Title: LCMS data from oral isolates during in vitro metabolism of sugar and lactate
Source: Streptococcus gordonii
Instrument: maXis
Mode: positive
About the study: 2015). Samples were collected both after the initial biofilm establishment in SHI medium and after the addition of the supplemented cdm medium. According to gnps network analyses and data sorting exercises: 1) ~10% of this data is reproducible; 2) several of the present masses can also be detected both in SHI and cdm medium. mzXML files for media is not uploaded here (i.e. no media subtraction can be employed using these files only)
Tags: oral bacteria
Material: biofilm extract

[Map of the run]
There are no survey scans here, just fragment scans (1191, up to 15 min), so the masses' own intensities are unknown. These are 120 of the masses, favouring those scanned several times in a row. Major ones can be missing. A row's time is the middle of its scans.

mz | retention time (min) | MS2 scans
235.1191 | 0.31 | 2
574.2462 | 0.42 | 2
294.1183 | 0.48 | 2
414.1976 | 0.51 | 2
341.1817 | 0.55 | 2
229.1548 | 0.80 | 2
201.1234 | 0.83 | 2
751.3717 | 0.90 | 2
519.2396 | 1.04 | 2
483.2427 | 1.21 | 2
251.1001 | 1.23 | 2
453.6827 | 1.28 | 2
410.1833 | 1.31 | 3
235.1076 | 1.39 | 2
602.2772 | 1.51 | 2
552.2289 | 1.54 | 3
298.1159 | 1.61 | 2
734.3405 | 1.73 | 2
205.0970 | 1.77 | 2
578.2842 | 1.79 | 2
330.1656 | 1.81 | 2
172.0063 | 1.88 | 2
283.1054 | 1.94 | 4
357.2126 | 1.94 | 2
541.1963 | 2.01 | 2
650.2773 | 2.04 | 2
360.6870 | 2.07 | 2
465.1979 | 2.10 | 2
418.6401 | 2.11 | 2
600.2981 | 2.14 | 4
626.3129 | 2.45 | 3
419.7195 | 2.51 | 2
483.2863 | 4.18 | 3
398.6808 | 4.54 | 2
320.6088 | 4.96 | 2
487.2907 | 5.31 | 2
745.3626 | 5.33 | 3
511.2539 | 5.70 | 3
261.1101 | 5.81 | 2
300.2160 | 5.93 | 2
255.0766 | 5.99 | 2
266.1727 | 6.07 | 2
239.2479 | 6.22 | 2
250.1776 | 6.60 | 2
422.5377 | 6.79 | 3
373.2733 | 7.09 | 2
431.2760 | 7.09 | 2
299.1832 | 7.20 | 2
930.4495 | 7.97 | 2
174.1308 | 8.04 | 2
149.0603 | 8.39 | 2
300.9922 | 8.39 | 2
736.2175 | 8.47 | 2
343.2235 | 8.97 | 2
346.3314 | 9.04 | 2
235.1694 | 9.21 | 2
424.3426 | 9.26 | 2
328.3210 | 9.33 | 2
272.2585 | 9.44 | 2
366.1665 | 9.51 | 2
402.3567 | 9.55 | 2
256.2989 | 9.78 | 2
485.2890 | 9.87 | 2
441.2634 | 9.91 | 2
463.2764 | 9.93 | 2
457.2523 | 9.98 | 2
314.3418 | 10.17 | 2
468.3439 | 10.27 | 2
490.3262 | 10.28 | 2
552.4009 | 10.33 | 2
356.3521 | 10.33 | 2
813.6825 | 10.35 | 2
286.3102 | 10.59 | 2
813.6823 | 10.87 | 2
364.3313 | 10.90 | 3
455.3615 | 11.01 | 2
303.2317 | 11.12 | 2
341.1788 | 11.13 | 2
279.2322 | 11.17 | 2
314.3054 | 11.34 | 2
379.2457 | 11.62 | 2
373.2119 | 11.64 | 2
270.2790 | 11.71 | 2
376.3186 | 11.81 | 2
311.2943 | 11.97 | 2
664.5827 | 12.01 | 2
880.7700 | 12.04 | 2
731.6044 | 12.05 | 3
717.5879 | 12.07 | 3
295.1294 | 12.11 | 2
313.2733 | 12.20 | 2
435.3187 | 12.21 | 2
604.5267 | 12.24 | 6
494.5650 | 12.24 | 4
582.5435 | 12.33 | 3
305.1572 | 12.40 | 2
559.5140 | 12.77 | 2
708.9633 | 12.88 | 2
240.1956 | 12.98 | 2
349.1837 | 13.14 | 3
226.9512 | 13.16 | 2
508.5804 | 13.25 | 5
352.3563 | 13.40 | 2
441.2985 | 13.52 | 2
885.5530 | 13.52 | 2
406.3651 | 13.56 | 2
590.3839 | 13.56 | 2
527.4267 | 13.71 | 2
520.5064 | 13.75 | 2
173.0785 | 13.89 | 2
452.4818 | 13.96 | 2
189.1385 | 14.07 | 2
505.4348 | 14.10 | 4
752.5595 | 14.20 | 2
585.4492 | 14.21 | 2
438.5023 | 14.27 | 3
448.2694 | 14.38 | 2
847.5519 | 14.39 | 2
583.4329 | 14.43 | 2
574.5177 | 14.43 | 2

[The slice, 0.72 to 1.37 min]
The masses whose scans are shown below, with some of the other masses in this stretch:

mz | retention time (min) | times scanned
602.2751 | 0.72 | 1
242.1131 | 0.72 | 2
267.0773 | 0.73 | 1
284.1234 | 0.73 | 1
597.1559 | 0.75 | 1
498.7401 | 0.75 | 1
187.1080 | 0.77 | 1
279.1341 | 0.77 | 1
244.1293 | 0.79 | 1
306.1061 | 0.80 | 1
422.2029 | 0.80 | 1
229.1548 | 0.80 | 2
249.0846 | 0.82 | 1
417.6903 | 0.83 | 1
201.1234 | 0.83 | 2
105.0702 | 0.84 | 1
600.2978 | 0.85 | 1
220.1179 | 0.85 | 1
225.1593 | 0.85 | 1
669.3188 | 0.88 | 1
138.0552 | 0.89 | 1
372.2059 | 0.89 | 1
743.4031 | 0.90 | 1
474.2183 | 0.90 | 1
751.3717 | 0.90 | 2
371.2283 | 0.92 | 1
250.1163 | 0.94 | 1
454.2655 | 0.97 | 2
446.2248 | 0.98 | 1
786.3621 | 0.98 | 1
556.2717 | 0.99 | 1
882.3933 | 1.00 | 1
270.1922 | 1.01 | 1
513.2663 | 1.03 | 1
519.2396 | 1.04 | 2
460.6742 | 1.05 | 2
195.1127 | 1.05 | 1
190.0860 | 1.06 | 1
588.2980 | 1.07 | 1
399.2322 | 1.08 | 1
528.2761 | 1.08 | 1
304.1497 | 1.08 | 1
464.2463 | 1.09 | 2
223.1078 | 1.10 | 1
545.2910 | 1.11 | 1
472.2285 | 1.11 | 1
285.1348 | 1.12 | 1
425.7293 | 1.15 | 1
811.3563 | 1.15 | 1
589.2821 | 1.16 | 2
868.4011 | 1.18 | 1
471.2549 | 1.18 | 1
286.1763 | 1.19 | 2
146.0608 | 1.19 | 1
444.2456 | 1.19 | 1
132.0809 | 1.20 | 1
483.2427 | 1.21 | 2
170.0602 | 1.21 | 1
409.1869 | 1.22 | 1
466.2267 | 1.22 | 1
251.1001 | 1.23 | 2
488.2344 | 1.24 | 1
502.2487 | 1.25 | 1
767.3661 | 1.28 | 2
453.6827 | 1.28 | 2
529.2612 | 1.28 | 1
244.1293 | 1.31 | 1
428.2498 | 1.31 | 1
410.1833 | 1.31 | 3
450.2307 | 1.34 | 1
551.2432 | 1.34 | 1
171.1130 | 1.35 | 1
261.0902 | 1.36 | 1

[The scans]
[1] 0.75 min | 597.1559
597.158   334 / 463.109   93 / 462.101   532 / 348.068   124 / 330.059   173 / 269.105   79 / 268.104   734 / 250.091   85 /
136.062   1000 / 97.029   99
Ion C20H26N10O10P+, likely [M+H]+ of C20H25N10O10P; structure open. Estimated probability 0.94. Likely class: Purine nucleotides.
Peak formulas, by exact mass:
  97.029 C5H5O2+
  597.158 precursor
Structure candidates for C20H25N10O10P [M+H]+, most likely first:
  Nc1ncnc2c1ncn2C1OC(COP(=O)(O)OC2C(CO)OC(n3cnc4c(N)ncnc43)C2O)C(O)C1O 0.46
  Nc1ncnc2c1ncn2C1OC(COP(=O)(O)OC2C(O)C(CO)OC2n2cnc3c(N)ncnc32)C(O)C1O 0.18
  Nc1ncnc2c1ncn2C1OC(COP(=O)(O)OCC2OC(n3cnc4c(N)ncnc43)C(O)C2O)C(O)C1O 0.03
  Nc1ncnc2c1ncn2C1OC(CO)C(OP(=O)(O)OC2C(CO)OC(n3cnc4c(N)ncnc43)C2O)C1O 0.03
  something else 0.30

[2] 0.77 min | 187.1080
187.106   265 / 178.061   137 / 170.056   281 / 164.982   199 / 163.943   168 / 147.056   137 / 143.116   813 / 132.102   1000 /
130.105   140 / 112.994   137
Ion formula probably C8H15N2O3+. This ion alone may not settle the call.

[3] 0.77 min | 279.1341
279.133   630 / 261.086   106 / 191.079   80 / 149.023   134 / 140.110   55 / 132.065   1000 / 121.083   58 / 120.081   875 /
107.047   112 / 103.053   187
Likely NC(Cc1ccccc1)C(=O)N1CC(O)CC1C(=O)O or a close isomer (C14H18N2O4, [M+H]+). Estimated probability 0.71. Likely class: Carboxylic acids and derivatives.
Peak formulas, by exact mass:
  103.053 C8H7+
  107.047 C7H7O+
  120.081 C8H10N+
  132.065 C5H10NO3+
  149.023 C8H5O3+
  191.079 C10H11N2O2+ loss of C4H8O2
  279.133 precursor

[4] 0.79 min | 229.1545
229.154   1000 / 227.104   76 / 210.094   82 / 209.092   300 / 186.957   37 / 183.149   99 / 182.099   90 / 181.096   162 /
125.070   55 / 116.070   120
Mass differences fit CH2O2 to 183.149. Low-mass fragments fit 116.070 C5H10NO2+. Formula: undetermined. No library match.

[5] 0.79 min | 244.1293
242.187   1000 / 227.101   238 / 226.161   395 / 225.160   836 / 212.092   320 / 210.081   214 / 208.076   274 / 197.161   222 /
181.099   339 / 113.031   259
Ion formula probably C10H18N3O4+. This ion alone may not settle the call. Much of the strong signal is not assigned to this ion.

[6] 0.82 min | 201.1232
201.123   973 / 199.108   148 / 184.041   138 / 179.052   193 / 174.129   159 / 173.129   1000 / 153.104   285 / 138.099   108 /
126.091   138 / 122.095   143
Ion formula probably C9H17N2O3+. This scan alone may not settle the call. Estimated probability 0.82.
Peak formulas, by exact mass:
  122.095 C8H12N+ loss of CH5NO3
  126.091 C7H12NO+ loss of C2H5NO2
  153.104 C8H13N2O+ loss of CH4O2
  173.129 C8H17N2O2+ loss of CO
  201.123 precursor
Structure candidates for C9H16N2O3 [M+H]+, most likely first:
  CC(C)CC1N=C(O)C(CO)N=C1O 0.13
  Cyclo-(Ile-Ser), CCC(C)C1NC(=O)C(CO)NC1=O 0.03
  something else 0.84

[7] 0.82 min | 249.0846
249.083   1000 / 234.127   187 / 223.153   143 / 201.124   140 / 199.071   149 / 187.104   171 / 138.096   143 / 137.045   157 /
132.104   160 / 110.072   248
Ion formula probably C10H14N2NaO4+. This ion alone may not settle the call.

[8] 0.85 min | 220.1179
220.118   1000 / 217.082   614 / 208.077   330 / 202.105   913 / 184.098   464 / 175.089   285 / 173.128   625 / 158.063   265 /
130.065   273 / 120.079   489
Ion formula probably C9H18NO5+. Much of the strong signal is not assigned to this ion.

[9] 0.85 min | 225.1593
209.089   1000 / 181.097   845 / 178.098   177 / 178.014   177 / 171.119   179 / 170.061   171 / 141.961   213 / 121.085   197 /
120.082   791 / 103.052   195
Formula: undetermined. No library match.

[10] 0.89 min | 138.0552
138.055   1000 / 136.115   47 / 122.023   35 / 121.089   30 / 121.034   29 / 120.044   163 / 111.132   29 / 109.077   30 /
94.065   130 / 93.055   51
Composition C7H8NO2+; not identified further. Estimated probability 0.99.
Peak formulas, by exact mass:
  94.065 C6H8N+ loss of CO2
  120.044 C7H6NO+ loss of H2O
  122.023 C6H4NO2+ loss of CH4
  138.055 precursor

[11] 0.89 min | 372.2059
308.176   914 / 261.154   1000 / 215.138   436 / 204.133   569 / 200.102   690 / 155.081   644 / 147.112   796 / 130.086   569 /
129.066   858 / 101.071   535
Low-mass fragments fit 101.071 C4H9N2O+. Candidate ion formulas, none certain: C17H31N3O4P+, score 0.09. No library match.

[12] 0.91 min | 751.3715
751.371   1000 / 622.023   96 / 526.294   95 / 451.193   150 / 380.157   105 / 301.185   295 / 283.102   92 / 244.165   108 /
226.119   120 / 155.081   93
Formula: undetermined. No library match.

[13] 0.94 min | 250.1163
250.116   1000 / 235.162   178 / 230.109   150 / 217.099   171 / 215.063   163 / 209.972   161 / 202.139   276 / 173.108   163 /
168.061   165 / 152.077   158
Ion formula probably C10H17N3NaO3+. This ion alone may not settle the call. Much of the strong signal is not assigned to this ion.

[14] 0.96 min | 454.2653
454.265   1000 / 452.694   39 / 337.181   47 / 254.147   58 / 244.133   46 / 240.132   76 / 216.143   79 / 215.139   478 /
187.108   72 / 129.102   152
Ion C21H36N5O6+, likely [M+H]+ of C21H35N5O6; structure open. Estimated probability 0.90.
Peak formulas, by exact mass:
  129.102 C6H13N2O+
  187.108 C8H15N2O3+
  215.139 C10H19N2O3+
  244.133 C15H18NO2+
  454.265 precursor
Structure candidates for C21H35N5O6 [M+H]+, most likely first:
  CC(C)C(NC(=O)C1CCCN1C(=O)C(CCCCN)NC(=O)C1CCC(=O)N1)C(=O)O (in silico) 0.22
  something else 0.78

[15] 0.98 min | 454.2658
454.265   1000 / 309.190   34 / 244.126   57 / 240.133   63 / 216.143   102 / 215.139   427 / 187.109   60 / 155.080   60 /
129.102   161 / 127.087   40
Ion C21H36N5O6+, likely [M+H]+ of C21H35N5O6; structure open. Estimated probability 0.92. Likely class: Polypeptides.
Peak formulas, by exact mass:
  127.087 C6H11N2O+
  129.102 C6H13N2O+
  155.080 C7H11N2O2+
  187.109 C8H15N2O3+
  215.139 C10H19N2O3+
  240.133 C11H18N3O3+
  309.190 C15H25N4O3+
  454.265 precursor
Structure candidates for C21H35N5O6 [M+H]+, most likely first:
  CC(C)C(NC(=O)C1CCCN1C(=O)C(CCCCN)NC(=O)C1CCC(=O)N1)C(=O)O (in silico) 0.22
  something else 0.78

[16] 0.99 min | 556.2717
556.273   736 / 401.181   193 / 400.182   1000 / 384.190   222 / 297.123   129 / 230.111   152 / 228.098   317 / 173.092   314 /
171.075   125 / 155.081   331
Candidate ion formulas, none certain: C22H42N3O13+, score 0.09. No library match.

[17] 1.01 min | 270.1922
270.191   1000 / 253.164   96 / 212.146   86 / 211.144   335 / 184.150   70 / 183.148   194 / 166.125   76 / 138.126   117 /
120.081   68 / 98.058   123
Mass differences fit NH3 to 253.164. Formula: undetermined. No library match.

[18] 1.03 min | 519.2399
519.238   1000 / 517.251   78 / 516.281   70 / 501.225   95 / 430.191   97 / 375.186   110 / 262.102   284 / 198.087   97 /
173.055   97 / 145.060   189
Mass differences fit H2O to 501.225. Formula: undetermined. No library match.

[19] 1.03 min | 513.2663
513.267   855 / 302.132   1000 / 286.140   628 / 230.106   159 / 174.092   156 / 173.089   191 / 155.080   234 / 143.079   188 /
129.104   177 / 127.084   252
Low-mass fragments fit 129.104 C6H13N2O+. Formula: undetermined. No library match.

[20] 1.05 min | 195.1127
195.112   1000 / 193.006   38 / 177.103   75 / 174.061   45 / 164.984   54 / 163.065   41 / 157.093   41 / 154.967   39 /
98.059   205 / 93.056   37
Ion formula probably C10H15N2O2+. This scan alone may not settle the call.

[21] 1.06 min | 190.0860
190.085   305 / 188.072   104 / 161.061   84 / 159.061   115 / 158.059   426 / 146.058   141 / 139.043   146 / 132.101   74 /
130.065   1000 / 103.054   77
Ion C11H12NO2+, likely [M+H]+ of C11H11NO2; structure open. Estimated probability 0.72.
Peak formulas, by exact mass:
  103.054 C8H7+ loss of C3H5NO2
  130.065 C9H8N+ loss of C2H4O2
  146.058 C9H8NO+ loss of C2H4O
  158.059 C10H8NO+ loss of CH4O
  161.061 C10H9O2+ loss of CH3N
  190.085 precursor

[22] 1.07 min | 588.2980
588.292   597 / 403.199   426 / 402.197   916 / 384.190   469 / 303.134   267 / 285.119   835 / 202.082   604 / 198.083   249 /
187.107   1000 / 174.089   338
Ion formula probably C24H42N7O10+. Estimated probability 0.78.
Peak formulas, by exact mass:
  187.107 C8H15N2O3+
  588.292 precursor

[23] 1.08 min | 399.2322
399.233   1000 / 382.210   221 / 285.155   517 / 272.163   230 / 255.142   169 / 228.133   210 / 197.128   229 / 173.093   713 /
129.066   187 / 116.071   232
Low-mass fragments fit 116.071 C5H10NO2+. Candidate ion formulas, none certain: C20H35N2O4S+, score 0.12. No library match.

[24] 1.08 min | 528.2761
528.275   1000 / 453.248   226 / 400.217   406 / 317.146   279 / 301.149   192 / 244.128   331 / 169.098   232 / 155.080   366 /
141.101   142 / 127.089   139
Formula: undetermined. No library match.

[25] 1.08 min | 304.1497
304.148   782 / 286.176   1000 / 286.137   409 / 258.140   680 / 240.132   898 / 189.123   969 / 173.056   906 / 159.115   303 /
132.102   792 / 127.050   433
Mass differences fit H2O to 286.137, CH2O2 to 258.140, CH2O2 + H2O to 240.132. Formula: undetermined. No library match.

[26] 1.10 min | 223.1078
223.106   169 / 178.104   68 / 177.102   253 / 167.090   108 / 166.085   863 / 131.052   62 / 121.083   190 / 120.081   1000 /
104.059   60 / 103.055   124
Tentative: Glycyl-L-phenylalanine (C11H14N2O3, [M+H]+), NCC(=O)NC(Cc1ccccc1)C(=O)O, or a close isomer. Compound class: Organic acids and derivatives > Carboxylic acids and derivatives.
Peak formulas, by exact mass:
  103.055 C8H7+
  120.081 C8H10N+
  166.085 C9H12NO2+ loss of C2H3NO
  177.102 C10H13N2O+ loss of CH2O2
  223.106 precursor

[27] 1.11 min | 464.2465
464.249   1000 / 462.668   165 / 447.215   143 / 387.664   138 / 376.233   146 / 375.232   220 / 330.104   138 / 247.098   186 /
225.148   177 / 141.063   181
Ion C20H35N5NaO6+, likely [M+Na]+ of C20H35N5O6; structure open. This ion alone may not settle the call. Estimated probability 0.73.
Peak formulas, by exact mass:
  225.148 C13H21O3+
  464.249 precursor

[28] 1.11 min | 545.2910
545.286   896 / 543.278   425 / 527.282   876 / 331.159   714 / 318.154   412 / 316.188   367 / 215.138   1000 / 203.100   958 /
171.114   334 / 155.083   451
Candidate ion formulas, none certain: C26H45N2O8S+, score 0.10. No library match.

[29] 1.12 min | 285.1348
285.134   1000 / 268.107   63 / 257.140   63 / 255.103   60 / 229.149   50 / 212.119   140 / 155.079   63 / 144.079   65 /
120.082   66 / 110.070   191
Ion formula probably C15H17N4O2+. Estimated probability 0.88. Likely class: Carboxylic acids and derivatives. This scan alone may not settle the call.
Peak formulas, by exact mass:
  110.070 C5H8N3+
  120.082 C8H10N+
  144.079 C10H10N+
  212.119 C13H14N3+ loss of C2H3NO2
  257.140 C14H17N4O+ loss of CO
  268.107 C15H14N3O2+ loss of NH3
  285.134 precursor
Structure candidates, most likely first:
  CYCLO(-HIS-PHE), O=C1NC(Cc2cnc[nH]2)C(=O)NC1Cc1ccccc1 as [M+H]+ 0.40
  Phe-his, NC(Cc1ccccc1)C(=O)NC(Cc1cnc[nH]1)C(=O)O as [M+H-H2O]+ 0.12
  something else 0.48

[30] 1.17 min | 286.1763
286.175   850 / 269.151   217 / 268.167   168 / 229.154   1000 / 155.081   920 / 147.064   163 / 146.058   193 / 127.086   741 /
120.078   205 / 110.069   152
Ion formula probably C13H24N3O4+. Estimated probability 0.61.
Peak formulas, by exact mass:
  110.069 C5H8N3+
  127.086 C6H11N2O+
  146.058 C9H8NO+
  147.064 C6H11O4+
  155.081 C7H11N2O2+
  229.154 C11H21N2O3+ loss of C2H3NO
  268.167 C13H22N3O3+ loss of H2O
  269.151 C13H21N2O4+ loss of NH3
  286.175 precursor

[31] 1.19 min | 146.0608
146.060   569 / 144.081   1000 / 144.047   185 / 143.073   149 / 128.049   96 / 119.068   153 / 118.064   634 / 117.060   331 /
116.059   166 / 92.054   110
Composition C9H8NO+; not identified further. Much of the strong signal is not assigned to this ion.

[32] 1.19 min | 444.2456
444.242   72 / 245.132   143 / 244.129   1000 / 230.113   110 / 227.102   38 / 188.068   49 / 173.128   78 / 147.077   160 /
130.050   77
Ion C19H34N5O7+, likely [M+H]+ of C19H33N5O7; structure open. Estimated probability 0.98.
Peak formulas, by exact mass:
  130.050 C5H8NO3+
  147.077 C5H11N2O3+
  173.128 C8H17N2O2+
  230.113 C9H16N3O4+
  244.129 C10H18N3O4+
  444.242 precursor
Structure candidates for C19H33N5O7 [M+H]+, most likely first:
  CCC(C)C(NC(=O)C(N)CO)C(=O)N1CCCC1C(=O)NC(CCC(N)=O)C(=O)O (in silico) 0.13
  CC(C)CC(NC(=O)C(N)CO)C(=O)N1CCCC1C(=O)NC(CCC(N)=O)C(=O)O (in silico) 0.06
  something else 0.81

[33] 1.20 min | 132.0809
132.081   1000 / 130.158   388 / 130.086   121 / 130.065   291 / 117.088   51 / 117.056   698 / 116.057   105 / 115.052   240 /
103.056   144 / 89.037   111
Composition C9H10N+; not identified further. Estimated probability 1.00.
Peak formulas, by exact mass:
  89.037 C7H5+ loss of C2H5N
  103.056 C8H7+ loss of CH3N
  115.052 C9H7+ loss of NH3
  132.081 precursor

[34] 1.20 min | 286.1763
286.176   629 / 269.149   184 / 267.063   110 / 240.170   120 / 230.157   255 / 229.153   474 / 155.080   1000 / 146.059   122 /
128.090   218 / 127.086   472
Ion formula probably C13H24N3O4+. Estimated probability 0.60.
Peak formulas, by exact mass:
  127.086 C6H11N2O+
  146.059 C9H8NO+
  155.080 C7H11N2O2+
  229.153 C11H21N2O3+ loss of C2H3NO
  240.170 C12H22N3O2+ loss of CH2O2
  269.149 C13H21N2O4+ loss of NH3
  286.176 precursor
Structure candidates for C13H23N3O4 [M+H]+, most likely first:
  Gly-Pro-Leu, CC(C)CC(NC(=O)C1CCCN1C(=O)CN)C(=O)O 0.24
  Gly-Pro-Ile, CCC(C)C(NC(=O)C1CCCN1C(=O)CN)C(=O)O 0.08
  something else 0.68

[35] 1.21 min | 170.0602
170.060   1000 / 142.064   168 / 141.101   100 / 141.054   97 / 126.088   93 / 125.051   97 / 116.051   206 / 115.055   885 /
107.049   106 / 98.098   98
Ion C11H8NO+, likely [M+H]+ of C11H7NO; structure open. Estimated probability 0.92.
Peak formulas, by exact mass:
  115.055 C9H7+ loss of C2HNO
  116.051 C8H6N+ loss of C3H2O
  142.064 C10H8N+ loss of CO
  170.060 precursor

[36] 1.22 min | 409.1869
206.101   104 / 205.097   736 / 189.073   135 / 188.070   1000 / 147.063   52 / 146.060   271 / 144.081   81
Composition C22H25N4O4+; not identified further. Estimated probability 0.99. Likely class: Indoles and derivatives.
Peak formulas, by exact mass:
  144.081 C10H10N+
  146.060 C9H8NO+
  188.070 C11H10NO2+
  205.097 C11H13N2O2+

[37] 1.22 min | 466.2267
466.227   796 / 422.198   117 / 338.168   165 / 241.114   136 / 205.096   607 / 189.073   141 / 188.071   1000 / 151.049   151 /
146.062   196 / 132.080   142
Comes out with scan 32, and the two masses fit one molecule, C19H33N5O7, as [M+H]+ there and [M+Na]+ here. The ion is then C19H33N5NaO7+.
Peak formulas, by exact mass:
  132.080 C9H10N+
  188.071 C11H10NO2+
  466.227 precursor

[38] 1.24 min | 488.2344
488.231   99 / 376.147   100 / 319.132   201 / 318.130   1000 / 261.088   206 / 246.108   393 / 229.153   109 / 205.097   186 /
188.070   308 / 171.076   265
Tentatively Cc1ncsc1-c1ccc(CNC(=O)C2CC(O)CN2C(=O)C(NC(=O)CN)C(C)(C)C)cc1 or a related isomer (C24H33N5O4S, [M+H]+). This scan alone may not settle the call. Estimated probability 0.60.
Peak formulas, by exact mass:
  171.076 C7H11N2O3+
  188.070 C11H10NO2+
  205.097 C11H13N2O2+
  229.153 C11H21N2O3+
  246.108 C13H16N3S+
  488.231 precursor

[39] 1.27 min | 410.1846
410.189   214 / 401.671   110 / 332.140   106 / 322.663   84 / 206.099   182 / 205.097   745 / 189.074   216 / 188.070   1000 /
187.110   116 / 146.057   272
Formula: undetermined. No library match.

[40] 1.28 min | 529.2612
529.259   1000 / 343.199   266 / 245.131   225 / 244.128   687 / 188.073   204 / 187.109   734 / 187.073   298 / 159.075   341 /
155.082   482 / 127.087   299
Candidate ion formulas, none certain: C25H41N2O8S+, score 0.16. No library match.

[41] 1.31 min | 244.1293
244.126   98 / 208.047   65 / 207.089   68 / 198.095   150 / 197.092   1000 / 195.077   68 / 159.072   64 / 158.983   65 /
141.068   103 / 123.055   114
Candidate ion formulas, none certain: C10H18N3O4+, score 0.08. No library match.

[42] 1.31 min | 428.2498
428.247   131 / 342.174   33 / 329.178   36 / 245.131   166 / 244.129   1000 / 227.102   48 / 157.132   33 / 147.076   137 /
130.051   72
Ion C19H34N5O6+, likely [M+H]+ of C19H33N5O6; structure open. Estimated probability 0.97.
Peak formulas, by exact mass:
  130.051 C5H8NO3+
  147.076 C5H11N2O3+
  227.102 C10H15N2O4+
  244.129 C10H18N3O4+
  428.247 precursor
Structure candidates for C19H33N5O6 [M+H]+, most likely first:
  CCC(C)C(NC(=O)C(C)N)C(=O)N1CCCC1C(=O)NC(CCC(N)=O)C(=O)O (in silico) 0.13
  CC(C)CC(NC(=O)C(C)N)C(=O)N1CCCC1C(=O)NC(CCC(N)=O)C(=O)O (in silico) 0.08
  something else 0.79

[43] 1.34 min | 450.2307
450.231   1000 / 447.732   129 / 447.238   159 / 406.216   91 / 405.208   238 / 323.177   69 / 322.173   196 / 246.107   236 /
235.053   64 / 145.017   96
Elutes with scan 42, and together they fit one molecule, C19H33N5O6, as [M+H]+ there and [M+Na]+ here. That would make the ion C19H33N5NaO6+.
Peak formulas, by exact mass:
  405.208 C18H30N4NaO5+ loss of CH3NO
  450.231 precursor

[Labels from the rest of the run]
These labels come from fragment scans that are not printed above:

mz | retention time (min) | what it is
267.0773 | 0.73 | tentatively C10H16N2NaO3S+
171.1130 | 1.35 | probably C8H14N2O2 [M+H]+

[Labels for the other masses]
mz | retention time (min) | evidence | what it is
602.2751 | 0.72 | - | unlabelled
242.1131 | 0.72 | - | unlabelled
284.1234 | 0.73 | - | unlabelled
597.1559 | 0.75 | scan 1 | probably C20H25N10O10P [M+H]+
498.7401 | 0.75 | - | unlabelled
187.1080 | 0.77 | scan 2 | tentatively C8H15N2O3+
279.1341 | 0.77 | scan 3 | likely NC(Cc1ccccc1)C(=O)N1CC(O)CC1C(=O)O or an isomer, C14H18N2O4 [M+H]+
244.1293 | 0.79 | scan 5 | tentatively C10H18N3O4+ (the spectrum may be mixed)
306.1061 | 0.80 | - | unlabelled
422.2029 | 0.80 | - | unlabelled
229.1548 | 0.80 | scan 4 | unlabelled
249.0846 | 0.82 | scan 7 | tentatively C10H14N2NaO4+
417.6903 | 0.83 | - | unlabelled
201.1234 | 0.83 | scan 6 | tentatively C9H17N2O3+
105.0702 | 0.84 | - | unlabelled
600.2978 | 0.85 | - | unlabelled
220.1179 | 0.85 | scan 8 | tentatively C9H18NO5+ (the spectrum may be mixed)
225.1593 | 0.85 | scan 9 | unlabelled
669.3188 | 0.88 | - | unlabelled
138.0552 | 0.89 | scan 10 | C7H8NO2+
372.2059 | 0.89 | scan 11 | unlabelled
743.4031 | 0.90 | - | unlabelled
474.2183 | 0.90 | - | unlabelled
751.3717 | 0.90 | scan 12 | unlabelled
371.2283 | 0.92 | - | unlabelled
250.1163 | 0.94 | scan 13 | tentatively C10H17N3NaO3+ (the spectrum may be mixed)
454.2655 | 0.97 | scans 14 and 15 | probably C21H35N5O6 [M+H]+
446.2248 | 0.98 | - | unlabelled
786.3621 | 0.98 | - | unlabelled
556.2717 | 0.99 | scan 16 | unlabelled
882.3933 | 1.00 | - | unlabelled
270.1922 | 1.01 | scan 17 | unlabelled
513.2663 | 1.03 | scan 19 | unlabelled
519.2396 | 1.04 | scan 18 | unlabelled
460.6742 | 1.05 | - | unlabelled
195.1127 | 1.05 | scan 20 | tentatively C10H15N2O2+
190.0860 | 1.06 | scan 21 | probably C11H11NO2 [M+H]+
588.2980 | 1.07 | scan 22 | tentatively C24H42N7O10+
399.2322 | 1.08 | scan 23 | unlabelled
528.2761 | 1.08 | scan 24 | unlabelled
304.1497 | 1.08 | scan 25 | unlabelled
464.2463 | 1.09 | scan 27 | probably C20H35N5O6 [M+Na]+
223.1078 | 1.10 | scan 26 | tentatively Glycyl-L-phenylalanine or an isomer, C11H14N2O3 [M+H]+
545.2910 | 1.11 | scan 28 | unlabelled
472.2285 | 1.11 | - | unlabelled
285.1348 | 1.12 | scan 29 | tentatively C15H17N4O2+
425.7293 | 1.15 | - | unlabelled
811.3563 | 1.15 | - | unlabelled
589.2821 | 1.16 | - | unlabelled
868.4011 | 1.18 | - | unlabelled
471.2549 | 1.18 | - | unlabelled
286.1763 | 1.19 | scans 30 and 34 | tentatively C13H24N3O4+
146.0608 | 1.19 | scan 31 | probably C9H8NO+ (the spectrum may be mixed)
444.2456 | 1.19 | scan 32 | probably C19H33N5O7 [M+H]+
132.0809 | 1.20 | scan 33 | C9H10N+
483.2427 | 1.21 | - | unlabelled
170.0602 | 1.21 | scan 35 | probably C11H7NO [M+H]+
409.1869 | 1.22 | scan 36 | C22H25N4O4+
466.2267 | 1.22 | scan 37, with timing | probably [M+Na]+ of the molecule that gives 444.2456 (C19H33N5O7)
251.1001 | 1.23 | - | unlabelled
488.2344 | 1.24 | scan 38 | tentatively Cc1ncsc1-c1ccc(CNC(=O)C2CC(O)CN2C(=O)C(NC(=O)CN)C(C)(C)C)cc1 or an isomer, C24H33N5O4S [M+H]+
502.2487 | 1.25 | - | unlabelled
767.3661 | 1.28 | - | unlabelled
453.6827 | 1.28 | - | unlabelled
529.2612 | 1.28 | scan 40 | unlabelled
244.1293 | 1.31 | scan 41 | unlabelled
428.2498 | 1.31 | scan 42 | probably C19H33N5O6 [M+H]+
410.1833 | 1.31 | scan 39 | unlabelled
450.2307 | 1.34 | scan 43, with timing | probably [M+Na]+ of the molecule that gives 428.2498 (C19H33N5O6)
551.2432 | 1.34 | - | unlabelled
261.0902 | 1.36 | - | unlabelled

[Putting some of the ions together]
- At 1.19 min, 2 masses probably come from one molecule, C19H33N5O7: 444.2456 [M+H]+ and 466.2267 [M+Na]+.
- At 1.31 min, 2 masses probably come from one molecule, C19H33N5O6: 428.2498 [M+H]+ and 450.2307 [M+Na]+.